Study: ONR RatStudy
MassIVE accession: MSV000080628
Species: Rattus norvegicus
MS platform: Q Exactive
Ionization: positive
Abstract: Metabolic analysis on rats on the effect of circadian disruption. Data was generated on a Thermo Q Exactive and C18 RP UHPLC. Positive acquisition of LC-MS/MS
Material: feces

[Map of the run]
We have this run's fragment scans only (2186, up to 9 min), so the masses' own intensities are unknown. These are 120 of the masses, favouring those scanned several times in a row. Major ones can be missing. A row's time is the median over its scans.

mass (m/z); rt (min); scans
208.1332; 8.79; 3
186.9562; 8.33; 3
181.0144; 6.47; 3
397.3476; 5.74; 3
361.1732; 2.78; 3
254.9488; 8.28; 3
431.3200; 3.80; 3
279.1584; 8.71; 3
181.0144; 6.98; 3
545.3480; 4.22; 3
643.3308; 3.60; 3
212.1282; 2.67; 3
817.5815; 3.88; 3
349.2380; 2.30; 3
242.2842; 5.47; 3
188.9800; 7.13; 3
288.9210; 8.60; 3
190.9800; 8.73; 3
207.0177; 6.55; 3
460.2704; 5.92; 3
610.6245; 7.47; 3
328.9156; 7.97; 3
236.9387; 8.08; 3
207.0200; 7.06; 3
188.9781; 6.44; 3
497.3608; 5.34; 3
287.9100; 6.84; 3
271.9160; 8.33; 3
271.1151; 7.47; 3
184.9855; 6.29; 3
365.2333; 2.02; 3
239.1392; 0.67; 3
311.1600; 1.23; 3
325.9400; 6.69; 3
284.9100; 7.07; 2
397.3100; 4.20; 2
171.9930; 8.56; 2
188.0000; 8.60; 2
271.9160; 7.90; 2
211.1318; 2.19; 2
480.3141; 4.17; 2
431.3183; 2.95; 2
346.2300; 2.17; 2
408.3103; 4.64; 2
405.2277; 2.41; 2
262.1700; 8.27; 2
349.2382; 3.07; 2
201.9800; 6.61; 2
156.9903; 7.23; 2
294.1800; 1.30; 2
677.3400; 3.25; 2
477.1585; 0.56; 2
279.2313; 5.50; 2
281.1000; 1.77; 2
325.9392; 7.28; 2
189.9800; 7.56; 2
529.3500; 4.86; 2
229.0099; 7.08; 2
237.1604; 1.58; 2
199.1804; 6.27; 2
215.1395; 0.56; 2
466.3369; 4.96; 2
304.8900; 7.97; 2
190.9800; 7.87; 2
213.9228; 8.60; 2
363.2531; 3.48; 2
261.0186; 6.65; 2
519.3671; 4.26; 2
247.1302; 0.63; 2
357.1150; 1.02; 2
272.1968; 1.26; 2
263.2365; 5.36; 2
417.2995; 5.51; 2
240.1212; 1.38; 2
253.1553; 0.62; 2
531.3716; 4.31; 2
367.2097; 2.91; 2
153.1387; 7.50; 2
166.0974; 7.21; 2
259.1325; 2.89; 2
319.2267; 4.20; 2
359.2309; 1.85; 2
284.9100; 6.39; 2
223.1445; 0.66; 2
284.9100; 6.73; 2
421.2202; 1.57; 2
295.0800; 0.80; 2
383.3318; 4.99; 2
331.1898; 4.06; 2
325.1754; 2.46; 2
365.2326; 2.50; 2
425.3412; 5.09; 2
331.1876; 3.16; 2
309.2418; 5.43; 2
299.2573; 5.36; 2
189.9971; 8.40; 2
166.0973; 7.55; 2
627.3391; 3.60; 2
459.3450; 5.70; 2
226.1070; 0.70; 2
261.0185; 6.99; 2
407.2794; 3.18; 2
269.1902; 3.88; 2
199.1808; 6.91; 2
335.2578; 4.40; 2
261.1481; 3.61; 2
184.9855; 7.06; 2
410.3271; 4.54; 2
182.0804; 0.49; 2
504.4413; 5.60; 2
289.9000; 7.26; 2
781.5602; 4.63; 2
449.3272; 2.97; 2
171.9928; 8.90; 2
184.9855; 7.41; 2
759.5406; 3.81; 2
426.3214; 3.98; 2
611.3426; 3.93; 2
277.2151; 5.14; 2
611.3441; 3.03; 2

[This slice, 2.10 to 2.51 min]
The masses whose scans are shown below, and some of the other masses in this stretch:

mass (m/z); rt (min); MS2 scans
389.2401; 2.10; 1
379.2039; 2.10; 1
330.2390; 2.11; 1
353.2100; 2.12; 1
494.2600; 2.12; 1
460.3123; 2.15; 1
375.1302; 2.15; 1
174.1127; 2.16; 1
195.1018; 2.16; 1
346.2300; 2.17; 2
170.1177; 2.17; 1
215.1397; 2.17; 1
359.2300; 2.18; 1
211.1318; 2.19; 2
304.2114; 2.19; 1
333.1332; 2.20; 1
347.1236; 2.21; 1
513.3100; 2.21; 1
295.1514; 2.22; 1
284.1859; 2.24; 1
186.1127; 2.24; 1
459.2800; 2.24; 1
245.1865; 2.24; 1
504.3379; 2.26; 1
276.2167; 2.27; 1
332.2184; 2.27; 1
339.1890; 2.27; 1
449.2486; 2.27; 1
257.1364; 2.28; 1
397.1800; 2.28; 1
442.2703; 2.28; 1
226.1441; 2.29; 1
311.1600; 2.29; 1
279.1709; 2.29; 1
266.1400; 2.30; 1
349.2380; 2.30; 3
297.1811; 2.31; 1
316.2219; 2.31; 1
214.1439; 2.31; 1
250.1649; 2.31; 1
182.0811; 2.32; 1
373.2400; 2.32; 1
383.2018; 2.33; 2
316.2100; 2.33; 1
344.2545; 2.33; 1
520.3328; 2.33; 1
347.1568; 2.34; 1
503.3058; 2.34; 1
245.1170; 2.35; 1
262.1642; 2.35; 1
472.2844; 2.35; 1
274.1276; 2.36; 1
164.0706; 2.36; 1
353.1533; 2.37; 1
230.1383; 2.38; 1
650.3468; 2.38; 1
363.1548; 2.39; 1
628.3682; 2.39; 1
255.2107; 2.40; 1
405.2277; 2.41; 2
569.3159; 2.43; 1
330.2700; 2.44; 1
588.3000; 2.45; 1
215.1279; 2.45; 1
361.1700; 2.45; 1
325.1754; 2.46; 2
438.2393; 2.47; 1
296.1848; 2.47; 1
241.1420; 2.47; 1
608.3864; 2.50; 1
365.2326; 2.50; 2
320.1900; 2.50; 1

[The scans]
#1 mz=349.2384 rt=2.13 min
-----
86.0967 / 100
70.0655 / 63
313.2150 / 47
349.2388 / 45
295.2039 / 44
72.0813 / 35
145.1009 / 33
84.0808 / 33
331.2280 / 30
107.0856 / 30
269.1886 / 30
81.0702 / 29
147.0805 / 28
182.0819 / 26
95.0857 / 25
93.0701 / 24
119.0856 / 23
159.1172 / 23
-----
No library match. Formula: undetermined. Losses from the precursor: H2O to 331.2280. Low-mass fragments fit 159.1172 C12H15+, 145.1009 C11H13+, 119.0856 C9H11+, 107.0856 C8H11+, 95.0857 C7H11+, 93.0701 C7H9+, 86.0967 C5H12N+, 84.0808 C5H10N+, 81.0702 C6H9+, 72.0813 C4H10N+, 70.0655 C4H8N+.

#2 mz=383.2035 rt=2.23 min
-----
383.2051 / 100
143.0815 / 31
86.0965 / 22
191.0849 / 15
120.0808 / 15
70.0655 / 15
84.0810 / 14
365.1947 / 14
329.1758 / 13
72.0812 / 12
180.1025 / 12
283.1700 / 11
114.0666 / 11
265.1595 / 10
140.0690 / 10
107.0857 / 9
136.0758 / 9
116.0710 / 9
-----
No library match. Formula: undetermined. Losses from the precursor: H2O to 365.1947. Low-mass fragments fit 120.0808 C8H10N+, 116.0710 C5H10NO2+, 107.0857 C8H11+, 86.0965 C5H12N+, 84.0810 C5H10N+, 72.0812 C4H10N+, 70.0655 C4H8N+.

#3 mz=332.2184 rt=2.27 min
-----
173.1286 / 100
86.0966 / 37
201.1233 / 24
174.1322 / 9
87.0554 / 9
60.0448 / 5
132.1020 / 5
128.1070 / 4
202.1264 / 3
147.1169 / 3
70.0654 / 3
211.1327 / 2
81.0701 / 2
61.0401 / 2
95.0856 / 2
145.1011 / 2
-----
Likely formula C15H29N3O5 ([M+H]+, ion C15H30N3O5+). Confidence 0.97. Likely class: Carboxylic acids and derivatives.
Structure candidates for C15H29N3O5 [M+H]+, most likely first: Ser-Ile-Ile, CCC(C)C(NC(=O)C(NC(=O)C(N)CO)C(C)CC)C(=O)O: 0.16; Ser-Ile-Leu, CCC(C)C(NC(=O)C(N)CO)C(=O)NC(CC(C)C)C(=O)O: 0.10; Ser-Leu-Leu, CC(C)CC(NC(=O)C(CC(C)C)NC(=O)C(N)CO)C(=O)O: 0.04; Ser-Leu-Ile, CCC(C)C(NC(=O)C(CC(C)C)NC(=O)C(N)CO)C(=O)O: 0.04; not listed: 0.66
Peak assignments: 60.0448: C2H6NO+; 86.0966: C5H12N+; 87.0554: C3H7N2O+; 128.1070: C7H14NO+; 132.1020: C6H14NO2+; 173.1286: C8H17N2O2+; 201.1233: C9H17N2O3+

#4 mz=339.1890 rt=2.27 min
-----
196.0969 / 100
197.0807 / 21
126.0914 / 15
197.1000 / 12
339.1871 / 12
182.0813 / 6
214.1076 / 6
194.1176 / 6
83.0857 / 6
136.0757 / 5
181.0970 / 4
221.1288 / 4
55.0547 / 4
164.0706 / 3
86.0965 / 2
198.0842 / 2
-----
Ion formula probably C17H27N2O5+. A better scan would help confirm this. Confidence 0.70.
Peak assignments: 83.0857: C6H11+; 126.0914: C7H12NO+; 136.0757: C8H10NO+; 181.0970: C9H13N2O2+; 182.0813: C9H12NO3+; 194.1176: C11H16NO2+; 196.0969: C10H14NO3+; 197.0807: C10H13O4+; 214.1076: C10H16NO4+; 221.1288: C12H17N2O2+

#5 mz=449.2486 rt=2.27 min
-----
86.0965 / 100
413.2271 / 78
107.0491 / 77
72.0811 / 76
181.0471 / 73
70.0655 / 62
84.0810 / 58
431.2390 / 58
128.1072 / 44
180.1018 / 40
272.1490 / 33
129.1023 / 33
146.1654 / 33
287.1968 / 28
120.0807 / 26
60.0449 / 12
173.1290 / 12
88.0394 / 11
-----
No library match. Ranked ion formulas (unconfirmed): C21H33N6O5+, score 0.09. Losses from the precursor: H2O to 431.2390, 2 H2O to 413.2271, C6H10O5 to 287.1968. Low-mass fragments fit 146.1654 C7H20N3+, 120.0807 C8H10N+, 88.0394 C3H6NO2+, 86.0965 C5H12N+, 84.0810 C5H10N+, 72.0811 C4H10N+, 70.0655 C4H8N+, 60.0449 C2H6NO+.

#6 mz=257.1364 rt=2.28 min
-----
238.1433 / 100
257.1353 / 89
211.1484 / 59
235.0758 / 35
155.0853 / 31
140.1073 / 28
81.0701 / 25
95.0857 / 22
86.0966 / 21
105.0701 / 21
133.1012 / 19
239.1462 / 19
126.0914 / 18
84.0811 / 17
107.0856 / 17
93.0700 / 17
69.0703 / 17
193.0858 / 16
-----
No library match. Formula: undetermined. Low-mass fragments fit 155.0853 C12H11+, 133.1012 C10H13+, 107.0856 C8H11+, 105.0701 C8H9+, 95.0857 C7H11+, 93.0700 C7H9+, 86.0966 C5H12N+, 84.0811 C5H10N+, 81.0701 C6H9+, 69.0703 C5H9+.

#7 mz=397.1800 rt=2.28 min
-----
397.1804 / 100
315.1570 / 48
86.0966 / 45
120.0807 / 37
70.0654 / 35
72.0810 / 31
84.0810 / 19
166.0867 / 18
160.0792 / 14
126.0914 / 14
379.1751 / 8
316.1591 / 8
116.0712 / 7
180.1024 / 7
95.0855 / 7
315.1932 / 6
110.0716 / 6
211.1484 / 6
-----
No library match. Ranked ion formulas (unconfirmed): C15H29N2O10+, score 0.10; C19H29N2O5S+, score 0.09. Low-mass fragments fit 120.0807 C8H10N+, 116.0712 C5H10NO2+, 95.0855 C7H11+, 86.0966 C5H12N+, 84.0810 C5H10N+, 72.0810 C4H10N+, 70.0654 C4H8N+.

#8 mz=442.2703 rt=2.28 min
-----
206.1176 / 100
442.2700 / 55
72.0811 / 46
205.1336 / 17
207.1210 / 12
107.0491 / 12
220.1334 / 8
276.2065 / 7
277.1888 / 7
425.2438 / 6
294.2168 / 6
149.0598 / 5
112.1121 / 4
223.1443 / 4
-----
Likely formula C25H35N3O4 ([M+H]+, ion C25H36N3O4+). Confidence 0.96. Likely class: Phenols.
Structure candidates for C25H35N3O4 [M+H]+, most likely first: NCCCCN(CCCNC(=O)CCc1ccc(O)cc1)C(=O)CCc1ccc(O)cc1 (in silico): 0.17; O=C(CCc1ccc(O)cc1)NCCCCNCCCNC(=O)CCc1ccc(O)cc1 (in silico): 0.03; not listed: 0.80
Peak assignments: 72.0811: C4H10N+; 107.0491: C7H7O+; 149.0598: C9H9O2+; 205.1336: C12H17N2O+; 206.1176: C12H16NO2+; 220.1334: C13H18NO2+; 276.2065: C16H26N3O+; 294.2168: C16H28N3O2+; 425.2438: C25H33N2O4+ loss of NH3; 442.2700: C25H36N3O4+ precursor

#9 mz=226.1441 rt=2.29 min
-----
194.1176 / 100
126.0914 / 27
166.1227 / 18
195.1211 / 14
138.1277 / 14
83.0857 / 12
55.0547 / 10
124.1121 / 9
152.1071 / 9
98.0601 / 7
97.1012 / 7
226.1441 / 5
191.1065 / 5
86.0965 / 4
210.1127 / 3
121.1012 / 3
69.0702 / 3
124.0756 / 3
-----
Likely formula C12H19NO3 ([M+H]+, ion C12H20NO3+). Confidence 0.87.
Peak assignments: 55.0547: C4H7+; 83.0857: C6H11+; 97.1012: C7H13+; 98.0601: C5H8NO+; 124.1121: C8H14N+; 126.0914: C7H12NO+; 138.1277: C9H16N+ loss of C3H4O3; 152.1071: C9H14NO+ loss of C3H6O2; 166.1227: C10H16NO+ loss of C2H4O2; 191.1065: C12H15O2+ loss of H2O + NH3; 194.1176: C11H16NO2+ loss of CH4O; 226.1441: C12H20NO3+ precursor

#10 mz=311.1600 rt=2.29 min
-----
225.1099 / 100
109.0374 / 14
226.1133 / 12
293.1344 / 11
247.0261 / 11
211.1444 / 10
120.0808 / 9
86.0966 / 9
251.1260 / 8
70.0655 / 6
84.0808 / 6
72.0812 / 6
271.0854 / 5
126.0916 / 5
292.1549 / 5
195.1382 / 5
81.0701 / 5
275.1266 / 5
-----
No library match. Formula: undetermined. Low-mass fragments fit 120.0808 C8H10N+, 86.0966 C5H12N+, 84.0808 C5H10N+, 81.0701 C6H9+, 72.0812 C4H10N+, 70.0655 C4H8N+.

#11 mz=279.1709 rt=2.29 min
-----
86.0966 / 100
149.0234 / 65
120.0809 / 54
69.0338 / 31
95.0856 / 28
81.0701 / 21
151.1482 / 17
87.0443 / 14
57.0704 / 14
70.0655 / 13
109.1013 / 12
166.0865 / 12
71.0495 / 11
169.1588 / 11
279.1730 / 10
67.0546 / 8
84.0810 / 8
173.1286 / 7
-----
Likely H-Leu-Phe-OH, CC(C)CC(N)C(=O)NC(Cc1ccccc1)C(=O)O or a close isomer (C15H22N2O3, [M+H]+). Confidence 0.79. Likely class: Carboxylic acids and derivatives.
Structure candidates for C15H22N2O3 [M+H]+, most likely first: H-Leu-Phe-OH, CC(C)CC(N)C(=O)NC(Cc1ccccc1)C(=O)O: 0.32; H-Ile-Phe, CCC(C)C(N)C(=O)NC(Cc1ccccc1)C(=O)O: 0.10; H-Phe-Leu-OH, CC(C)CC(NC(=O)C(N)Cc1ccccc1)C(=O)O: 0.04; not listed: 0.54
Peak assignments: 57.0704: C4H9+; 67.0546: C5H7+; 69.0338: C4H5O+; 70.0655: C4H8N+; 71.0495: C4H7O+; 81.0701: C6H9+; 84.0810: C5H10N+; 86.0966: C5H12N+; 87.0443: C4H7O2+; 95.0856: C7H11+; 109.1013: C8H13+; 120.0809: C8H10N+; 149.0234: C8H5O3+; 151.1482: C11H19+; 166.0865: C9H12NO2+; 169.1588: C11H21O+; 173.1286: C8H17N2O2+; 279.1730: C15H23N2O3+ precursor

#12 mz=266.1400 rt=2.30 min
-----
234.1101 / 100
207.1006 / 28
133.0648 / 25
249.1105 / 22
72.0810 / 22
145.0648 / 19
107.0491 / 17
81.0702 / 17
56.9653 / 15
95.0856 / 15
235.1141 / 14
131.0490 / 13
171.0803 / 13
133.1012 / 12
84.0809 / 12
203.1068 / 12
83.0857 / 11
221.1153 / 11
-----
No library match. Formula: undetermined. Low-mass fragments fit 133.1012 C10H13+, 95.0856 C7H11+, 84.0809 C5H10N+, 83.0857 C6H11+, 81.0702 C6H9+, 72.0810 C4H10N+.

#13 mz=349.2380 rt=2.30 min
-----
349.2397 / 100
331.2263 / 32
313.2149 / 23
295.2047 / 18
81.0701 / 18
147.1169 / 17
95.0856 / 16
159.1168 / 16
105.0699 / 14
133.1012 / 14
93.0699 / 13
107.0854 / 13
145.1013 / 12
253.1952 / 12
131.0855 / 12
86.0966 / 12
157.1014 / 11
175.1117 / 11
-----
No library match. Formula: undetermined. Losses from the precursor: H2O to 331.2263. Low-mass fragments fit 159.1168 C12H15+, 157.1014 C12H13+, 147.1169 C11H15+, 145.1013 C11H13+, 133.1012 C10H13+, 131.0855 C10H11+, 107.0854 C8H11+, 105.0699 C8H9+, 95.0856 C7H11+, 93.0699 C7H9+, 86.0966 C5H12N+, 81.0701 C6H9+.

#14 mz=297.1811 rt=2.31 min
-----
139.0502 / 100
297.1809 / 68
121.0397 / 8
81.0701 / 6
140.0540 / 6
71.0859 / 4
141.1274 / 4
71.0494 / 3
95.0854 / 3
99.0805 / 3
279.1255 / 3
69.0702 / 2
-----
Ion formula probably C15H25N2O4+. Another ion of the same compound would help confirm this. Confidence 0.88.
Peak assignments: 71.0859: C5H11+; 81.0701: C6H9+; 121.0397: C6H5N2O+; 139.0502: C6H7N2O2+; 297.1809: C15H25N2O4+ precursor

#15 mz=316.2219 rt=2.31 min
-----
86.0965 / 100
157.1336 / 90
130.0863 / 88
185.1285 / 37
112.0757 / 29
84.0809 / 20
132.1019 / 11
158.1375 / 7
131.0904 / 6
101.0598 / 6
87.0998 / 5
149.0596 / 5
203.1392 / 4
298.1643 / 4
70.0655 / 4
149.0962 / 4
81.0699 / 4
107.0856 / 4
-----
Likely formula C15H29N3O4 ([M+H]+, ion C15H30N3O4+). A better scan would help confirm this. Confidence 0.80.
Structure candidates for C15H29N3O4 [M+H]+, most likely first: Ala-Ile-Ile, CCC(C)C(NC(=O)C(NC(=O)C(C)N)C(C)CC)C(=O)O: 0.06; Ala-Ile-Leu, CCC(C)C(NC(=O)C(C)N)C(=O)NC(CC(C)C)C(=O)O: 0.04; Ala-Leu-Ile, CCC(C)C(NC(=O)C(CC(C)C)NC(=O)C(C)N)C(=O)O: 0.03; not listed: 0.87
Peak assignments: 84.0809: C5H10N+; 86.0965: C5H12N+; 101.0598: C5H9O2+; 112.0757: C6H10NO+; 130.0863: C6H12NO2+; 132.1019: C6H14NO2+; 149.0596: C9H9O2+; 157.1336: C8H17N2O+; 185.1285: C9H17N2O2+; 203.1392: C9H19N2O3+

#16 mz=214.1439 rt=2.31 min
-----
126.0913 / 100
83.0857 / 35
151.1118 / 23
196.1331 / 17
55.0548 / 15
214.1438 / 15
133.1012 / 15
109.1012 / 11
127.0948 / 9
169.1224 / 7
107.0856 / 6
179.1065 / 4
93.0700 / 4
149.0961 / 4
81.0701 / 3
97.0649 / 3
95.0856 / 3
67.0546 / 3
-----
Ion formula C11H20NO3+; adduct and structure open. Confidence 0.96.
Peak assignments: 55.0548: C4H7+; 83.0857: C6H11+; 107.0856: C8H11+; 109.1012: C8H13+; 126.0913: C7H12NO+ loss of C4H8O2; 133.1012: C10H13+; 151.1118: C10H15O+ loss of CH5NO2; 169.1224: C10H17O2+ loss of CH3NO; 179.1065: C11H15O2+ loss of H2O + NH3; 196.1331: C11H18NO2+ loss of H2O; 214.1438: C11H20NO3+ precursor

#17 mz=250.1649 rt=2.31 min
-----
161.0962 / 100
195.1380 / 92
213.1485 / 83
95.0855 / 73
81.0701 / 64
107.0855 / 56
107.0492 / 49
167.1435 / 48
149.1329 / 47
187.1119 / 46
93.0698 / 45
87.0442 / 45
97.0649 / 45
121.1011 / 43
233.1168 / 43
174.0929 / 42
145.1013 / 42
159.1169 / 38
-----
Ion formula probably C11H24NO5+. Another ion of the same compound would help confirm this. Confidence 0.53.
Peak assignments: 81.0701: C6H9+; 87.0442: C4H7O2+; 93.0698: C7H9+; 95.0855: C7H11+; 97.0649: C6H9O+; 107.0492: C7H7O+; 107.0855: C8H11+; 161.0962: C11H13O+

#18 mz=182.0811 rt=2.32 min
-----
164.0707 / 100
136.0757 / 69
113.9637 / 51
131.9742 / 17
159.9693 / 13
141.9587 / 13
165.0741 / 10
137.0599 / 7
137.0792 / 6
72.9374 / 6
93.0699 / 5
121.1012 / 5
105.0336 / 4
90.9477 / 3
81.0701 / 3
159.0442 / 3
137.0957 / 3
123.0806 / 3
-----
Likely formula C9H11NO3 ([M+H]+, ion C9H12NO3+). Confidence 0.89.
Peak assignments: 93.0699: C7H9+ loss of C2H3NO3; 136.0757: C8H10NO+ loss of CH2O2; 137.0599: C8H9O2+ loss of CH3NO; 164.0707: C9H10NO2+ loss of H2O

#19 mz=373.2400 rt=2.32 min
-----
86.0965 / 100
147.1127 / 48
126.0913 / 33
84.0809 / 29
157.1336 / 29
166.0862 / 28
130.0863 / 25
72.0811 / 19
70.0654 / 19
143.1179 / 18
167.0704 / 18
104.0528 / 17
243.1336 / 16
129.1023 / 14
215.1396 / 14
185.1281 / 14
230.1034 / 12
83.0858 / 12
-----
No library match. Formula: undetermined. Low-mass fragments fit 86.0965 C5H12N+, 84.0809 C5H10N+, 83.0858 C6H11+, 72.0811 C4H10N+, 70.0654 C4H8N+.

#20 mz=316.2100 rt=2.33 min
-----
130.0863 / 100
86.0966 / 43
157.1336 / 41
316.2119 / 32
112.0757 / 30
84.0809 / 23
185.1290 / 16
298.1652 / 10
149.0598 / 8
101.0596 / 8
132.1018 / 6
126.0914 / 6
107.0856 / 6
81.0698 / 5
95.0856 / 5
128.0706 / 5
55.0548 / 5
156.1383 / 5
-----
Ion formula probably C16H30NO5+. The call may need more than this one scan. Confidence 0.69.
Structure candidates for C16H29NO5 [M+H]+, most likely first: COC(=O)CCC(=O)OCCN1C(C)(C)CC(O)CC1(C)C: 0.31; C=C(CC(=O)OC)OOCCN1C(C)(C)CC(O)CC1(C)C: 0.04; not listed: 0.65
Peak assignments: 55.0548: C4H7+; 81.0698: C6H9+; 84.0809: C5H10N+; 86.0966: C5H12N+; 95.0856: C7H11+; 101.0596: C5H9O2+; 107.0856: C8H11+; 112.0757: C6H10NO+; 126.0914: C7H12NO+; 128.0706: C6H10NO2+; 130.0863: C6H12NO2+; 132.1018: C6H14NO2+; 149.0598: C9H9O2+; 156.1383: C9H18NO+; 316.2119: C16H30NO5+ precursor

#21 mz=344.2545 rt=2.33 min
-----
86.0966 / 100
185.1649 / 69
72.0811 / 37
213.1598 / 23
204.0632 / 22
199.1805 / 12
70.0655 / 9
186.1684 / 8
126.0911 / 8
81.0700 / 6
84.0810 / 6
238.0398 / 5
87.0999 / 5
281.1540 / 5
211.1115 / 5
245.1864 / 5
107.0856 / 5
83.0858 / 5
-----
Likely formula C17H33N3O4 ([M+H]+, ion C17H34N3O4+). Confidence 0.95. Likely class: Polypeptides.
Structure candidates for C17H33N3O4 [M+H]+, most likely first: Val-Ile-Ile, CCC(C)C(NC(=O)C(NC(=O)C(N)C(C)C)C(C)CC)C(=O)O: 0.06; Val-Ile-Leu, CCC(C)C(NC(=O)C(N)C(C)C)C(=O)NC(CC(C)C)C(=O)O: 0.04; Val-Leu-Ile, CCC(C)C(NC(=O)C(CC(C)C)NC(=O)C(N)C(C)C)C(=O)O: 0.03; not listed: 0.87
Peak assignments: 70.0655: C4H8N+; 72.0811: C4H10N+; 81.0700: C6H9+; 83.0858: C6H11+; 84.0810: C5H10N+; 86.0966: C5H12N+; 107.0856: C8H11+; 126.0911: C7H12NO+; 185.1649: C10H21N2O+; 199.1805: C11H23N2O+; 213.1598: C11H21N2O2+; 245.1864: C12H25N2O3+ loss of C5H9NO

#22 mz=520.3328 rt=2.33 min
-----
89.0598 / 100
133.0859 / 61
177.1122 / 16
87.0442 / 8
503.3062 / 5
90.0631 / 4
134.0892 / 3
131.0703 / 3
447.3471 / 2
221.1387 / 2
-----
[M+NH4]+, C22H46O12, OCCOCCOCCOCCOCCOCCOCCOCCOCCOCCOCCO, undecaethylene glycol [level 2] A positional isomer or stereoisomer could give the same spectrum. (Organic oxygen compounds > Organooxygen compounds).
Peak assignments: 87.0442: C4H7O2+; 89.0598: C4H9O2+; 131.0703: C6H11O3+; 133.0859: C6H13O3+; 177.1122: C8H17O4+; 221.1387: C10H21O5+; 503.3062: C22H47O12+ loss of NH3

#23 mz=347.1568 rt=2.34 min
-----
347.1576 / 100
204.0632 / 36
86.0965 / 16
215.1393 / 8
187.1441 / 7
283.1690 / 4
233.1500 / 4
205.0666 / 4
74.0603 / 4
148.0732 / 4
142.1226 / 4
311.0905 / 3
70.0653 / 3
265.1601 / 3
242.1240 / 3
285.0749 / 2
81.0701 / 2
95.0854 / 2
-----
Ion formula probably C16H24N2NaO5+. Another ion of the same compound would help confirm this. Confidence 0.85.
Peak assignments: 70.0653: C4H8N+; 74.0603: C3H8NO+; 81.0701: C6H9+; 86.0965: C5H12N+; 95.0854: C7H11+; 142.1226: C8H16NO+; 148.0732: C7H11NNaO+; 187.1441: C9H19N2O2+; 204.0632: C9H11NNaO3+; 347.1576: C16H24N2NaO5+ precursor

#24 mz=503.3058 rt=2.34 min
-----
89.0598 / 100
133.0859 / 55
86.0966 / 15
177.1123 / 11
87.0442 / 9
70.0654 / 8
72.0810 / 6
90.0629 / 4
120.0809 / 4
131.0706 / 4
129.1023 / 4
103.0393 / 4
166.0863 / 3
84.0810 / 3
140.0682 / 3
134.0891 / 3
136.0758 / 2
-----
Comes out with scan 22, and together they fit one molecule, C22H46O12, as [M+NH4]+ there and [M+H]+ here. Without that clue: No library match. Formula: undetermined. Low-mass fragments fit 89.0598 C4H9O2+, 87.0442 C4H7O2+, 86.0966 C5H12N+, 72.0810 C4H10N+, 70.0654 C4H8N+.

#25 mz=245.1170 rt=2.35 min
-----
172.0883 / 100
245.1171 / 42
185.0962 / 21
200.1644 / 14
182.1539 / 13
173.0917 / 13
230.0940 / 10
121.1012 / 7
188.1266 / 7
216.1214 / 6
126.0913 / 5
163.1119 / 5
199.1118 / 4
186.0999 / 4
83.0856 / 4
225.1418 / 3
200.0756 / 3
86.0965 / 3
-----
Likely formula C15H16O3 ([M+H]+, ion C15H17O3+). Confidence 0.85.
Peak assignments: 83.0856: C6H11+; 163.1119: C11H15O+ loss of C4H2O2; 172.0883: C12H12O+•; 185.0962: C13H13O+ loss of C2H4O2; 199.1118: C14H15O+ loss of CH2O2; 245.1171: C15H17O3+ precursor

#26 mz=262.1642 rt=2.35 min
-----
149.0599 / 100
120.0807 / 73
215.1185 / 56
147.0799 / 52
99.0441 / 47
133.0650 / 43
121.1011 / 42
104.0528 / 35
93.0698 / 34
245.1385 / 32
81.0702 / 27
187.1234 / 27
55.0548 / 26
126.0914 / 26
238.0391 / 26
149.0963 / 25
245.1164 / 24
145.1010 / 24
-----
Likely formula C12H23NO5 ([M+H]+, ion C12H24NO5+). A better scan would help confirm this. Confidence 0.77.
Peak assignments: 55.0548: C4H7+; 81.0702: C6H9+; 93.0698: C7H9+; 99.0441: C5H7O2+; 120.0807: C8H10N+; 126.0914: C7H12NO+; 133.0650: C9H9O+; 145.1010: C11H13+; 147.0799: C10H11O+; 149.0599: C9H9O2+; 149.0963: C10H13O+; 245.1385: C12H21O5+ loss of NH3

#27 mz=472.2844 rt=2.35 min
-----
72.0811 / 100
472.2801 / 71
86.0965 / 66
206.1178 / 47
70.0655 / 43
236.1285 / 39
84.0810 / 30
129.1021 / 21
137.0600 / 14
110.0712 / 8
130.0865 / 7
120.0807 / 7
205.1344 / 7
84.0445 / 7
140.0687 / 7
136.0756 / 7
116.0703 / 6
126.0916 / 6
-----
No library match. Formula: undetermined. Low-mass fragments fit 120.0807 C8H10N+, 116.0703 C5H10NO2+, 86.0965 C5H12N+, 84.0810 C5H10N+, 84.0445 C4H6NO+, 72.0811 C4H10N+, 70.0655 C4H8N+.

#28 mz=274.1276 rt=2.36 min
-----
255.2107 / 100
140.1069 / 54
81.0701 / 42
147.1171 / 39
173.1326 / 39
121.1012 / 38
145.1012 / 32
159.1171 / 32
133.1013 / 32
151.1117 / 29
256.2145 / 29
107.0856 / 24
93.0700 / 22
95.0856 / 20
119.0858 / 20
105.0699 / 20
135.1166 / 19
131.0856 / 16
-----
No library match. Formula: undetermined. Low-mass fragments fit 173.1326 C13H17+, 159.1171 C12H15+, 147.1171 C11H15+, 145.1012 C11H13+, 135.1166 C10H15+, 133.1013 C10H13+, 131.0856 C10H11+, 119.0858 C9H11+, 107.0856 C8H11+, 105.0699 C8H9+, 95.0856 C7H11+, 93.0700 C7H9+, 81.0701 C6H9+.

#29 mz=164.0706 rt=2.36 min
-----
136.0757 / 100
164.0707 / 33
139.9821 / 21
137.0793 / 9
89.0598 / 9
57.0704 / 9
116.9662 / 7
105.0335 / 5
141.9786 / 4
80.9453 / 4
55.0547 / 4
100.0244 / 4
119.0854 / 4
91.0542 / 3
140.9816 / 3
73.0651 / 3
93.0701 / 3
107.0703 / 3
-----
Elutes with scan 18, and together they fit one molecule, C9H11NO3, as [M+H]+ there and [M+H-H2O]+ here. The ion is then C9H10NO2+.
Structure candidates for C9H11NO3 [M+H-H2O]+, most likely first: Tyrosine, NC(Cc1ccc(O)cc1)C(=O)O: 0.15; not listed: 0.85
Peak assignments: 55.0547: C4H7+; 105.0335: C7H5O+ loss of C2H5NO; 136.0757: C8H10NO+ loss of CO; 164.0707: C9H10NO2+ precursor

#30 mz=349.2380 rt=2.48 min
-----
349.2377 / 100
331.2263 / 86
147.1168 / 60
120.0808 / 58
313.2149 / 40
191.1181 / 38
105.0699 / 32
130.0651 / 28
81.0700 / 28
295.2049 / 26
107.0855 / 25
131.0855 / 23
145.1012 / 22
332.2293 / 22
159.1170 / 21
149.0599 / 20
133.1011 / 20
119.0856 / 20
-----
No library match. Formula: undetermined. Losses from the precursor: H2O to 331.2263, 3 H2O to 295.2049. Low-mass fragments fit 159.1170 C12H15+, 147.1168 C11H15+, 145.1012 C11H13+, 133.1011 C10H13+, 131.0855 C10H11+, 130.0651 C9H8N+, 120.0808 C8H10N+, 119.0856 C9H11+, 107.0855 C8H11+, 105.0699 C8H9+, 81.0700 C6H9+.

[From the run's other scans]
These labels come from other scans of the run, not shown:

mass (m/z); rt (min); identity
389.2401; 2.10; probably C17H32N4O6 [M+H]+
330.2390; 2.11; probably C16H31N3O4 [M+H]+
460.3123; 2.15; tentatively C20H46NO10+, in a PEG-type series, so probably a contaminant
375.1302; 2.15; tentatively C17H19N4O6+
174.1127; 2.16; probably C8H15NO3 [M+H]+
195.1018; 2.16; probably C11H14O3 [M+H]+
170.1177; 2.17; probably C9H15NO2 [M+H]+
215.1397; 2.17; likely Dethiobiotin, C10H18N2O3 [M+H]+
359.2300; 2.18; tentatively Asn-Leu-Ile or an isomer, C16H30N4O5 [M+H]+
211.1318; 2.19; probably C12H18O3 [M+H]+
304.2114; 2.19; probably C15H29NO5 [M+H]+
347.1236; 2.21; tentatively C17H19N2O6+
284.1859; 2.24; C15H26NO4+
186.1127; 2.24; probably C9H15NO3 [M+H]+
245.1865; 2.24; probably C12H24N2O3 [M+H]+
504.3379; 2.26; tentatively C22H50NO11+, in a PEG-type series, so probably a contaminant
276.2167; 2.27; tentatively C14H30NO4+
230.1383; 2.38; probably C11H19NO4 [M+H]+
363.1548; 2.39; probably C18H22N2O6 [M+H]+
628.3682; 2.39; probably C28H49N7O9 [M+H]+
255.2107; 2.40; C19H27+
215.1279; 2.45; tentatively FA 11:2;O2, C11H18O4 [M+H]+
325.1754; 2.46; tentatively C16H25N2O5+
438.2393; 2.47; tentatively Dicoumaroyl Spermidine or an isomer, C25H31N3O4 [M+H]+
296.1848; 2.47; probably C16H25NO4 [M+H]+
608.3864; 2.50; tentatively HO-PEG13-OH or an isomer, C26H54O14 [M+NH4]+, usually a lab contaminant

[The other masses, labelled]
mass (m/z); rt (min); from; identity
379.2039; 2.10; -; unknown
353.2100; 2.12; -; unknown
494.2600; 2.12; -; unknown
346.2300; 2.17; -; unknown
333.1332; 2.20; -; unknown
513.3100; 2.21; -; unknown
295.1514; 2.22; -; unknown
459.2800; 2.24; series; probably an ethoxylated polymer, in a series with steps of C2H4O
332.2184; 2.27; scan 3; probably C15H29N3O5 [M+H]+
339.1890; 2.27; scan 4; tentatively C17H27N2O5+
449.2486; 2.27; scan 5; unknown
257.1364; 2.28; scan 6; unknown
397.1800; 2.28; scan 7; unknown
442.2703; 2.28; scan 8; probably C25H35N3O4 [M+H]+
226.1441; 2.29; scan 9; probably C12H19NO3 [M+H]+
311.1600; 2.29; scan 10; unknown
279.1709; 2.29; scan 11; likely H-Leu-Phe-OH or an isomer, C15H22N2O3 [M+H]+
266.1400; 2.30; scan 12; unknown
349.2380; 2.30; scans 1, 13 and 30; unknown
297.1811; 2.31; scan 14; tentatively C15H25N2O4+
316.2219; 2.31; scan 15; probably C15H29N3O4 [M+H]+
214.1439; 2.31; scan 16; C11H20NO3+
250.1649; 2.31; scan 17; tentatively C11H24NO5+
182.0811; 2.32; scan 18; probably C9H11NO3 [M+H]+
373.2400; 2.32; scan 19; unknown
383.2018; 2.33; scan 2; unknown
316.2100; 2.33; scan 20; tentatively C16H30NO5+
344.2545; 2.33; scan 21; probably C17H33N3O4 [M+H]+
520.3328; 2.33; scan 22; putatively undecaethylene glycol, C22H46O12 [M+NH4]+, usually a lab contaminant
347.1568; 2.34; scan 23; tentatively C16H24N2NaO5+
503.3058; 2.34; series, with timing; probably [M+H]+ of the molecule that gives 520.3328 (putatively undecaethylene glycol), usually a lab contaminant
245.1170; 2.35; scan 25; probably C15H16O3 [M+H]+
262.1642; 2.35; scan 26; probably C12H23NO5 [M+H]+
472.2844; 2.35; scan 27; unknown
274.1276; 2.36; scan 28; unknown
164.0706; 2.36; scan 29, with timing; probably [M+H-H2O]+ of the molecule that gives 182.0811 (C9H11NO3)
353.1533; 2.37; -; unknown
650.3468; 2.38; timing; probably [M+Na]+ of the molecule that gives 628.3682 (C28H49N7O9)
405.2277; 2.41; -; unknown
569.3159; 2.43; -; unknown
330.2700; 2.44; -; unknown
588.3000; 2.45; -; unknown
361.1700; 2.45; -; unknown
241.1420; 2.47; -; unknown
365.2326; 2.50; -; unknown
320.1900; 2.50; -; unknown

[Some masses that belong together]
- At 2.32 min, 2 masses probably come from one molecule, C9H11NO3: 182.0811 [M+H]+ and 164.0706 [M+H-H2O]+.
- At 2.33 min, 2 masses probably come from one molecule, putatively undecaethylene glycol (C22H46O12), usually a lab contaminant: 520.3328 [M+NH4]+ and 503.3058 [M+H]+.
- At 2.39 min, 2 masses probably come from one molecule, C28H49N7O9: 628.3682 [M+H]+ and 650.3468 [M+Na]+.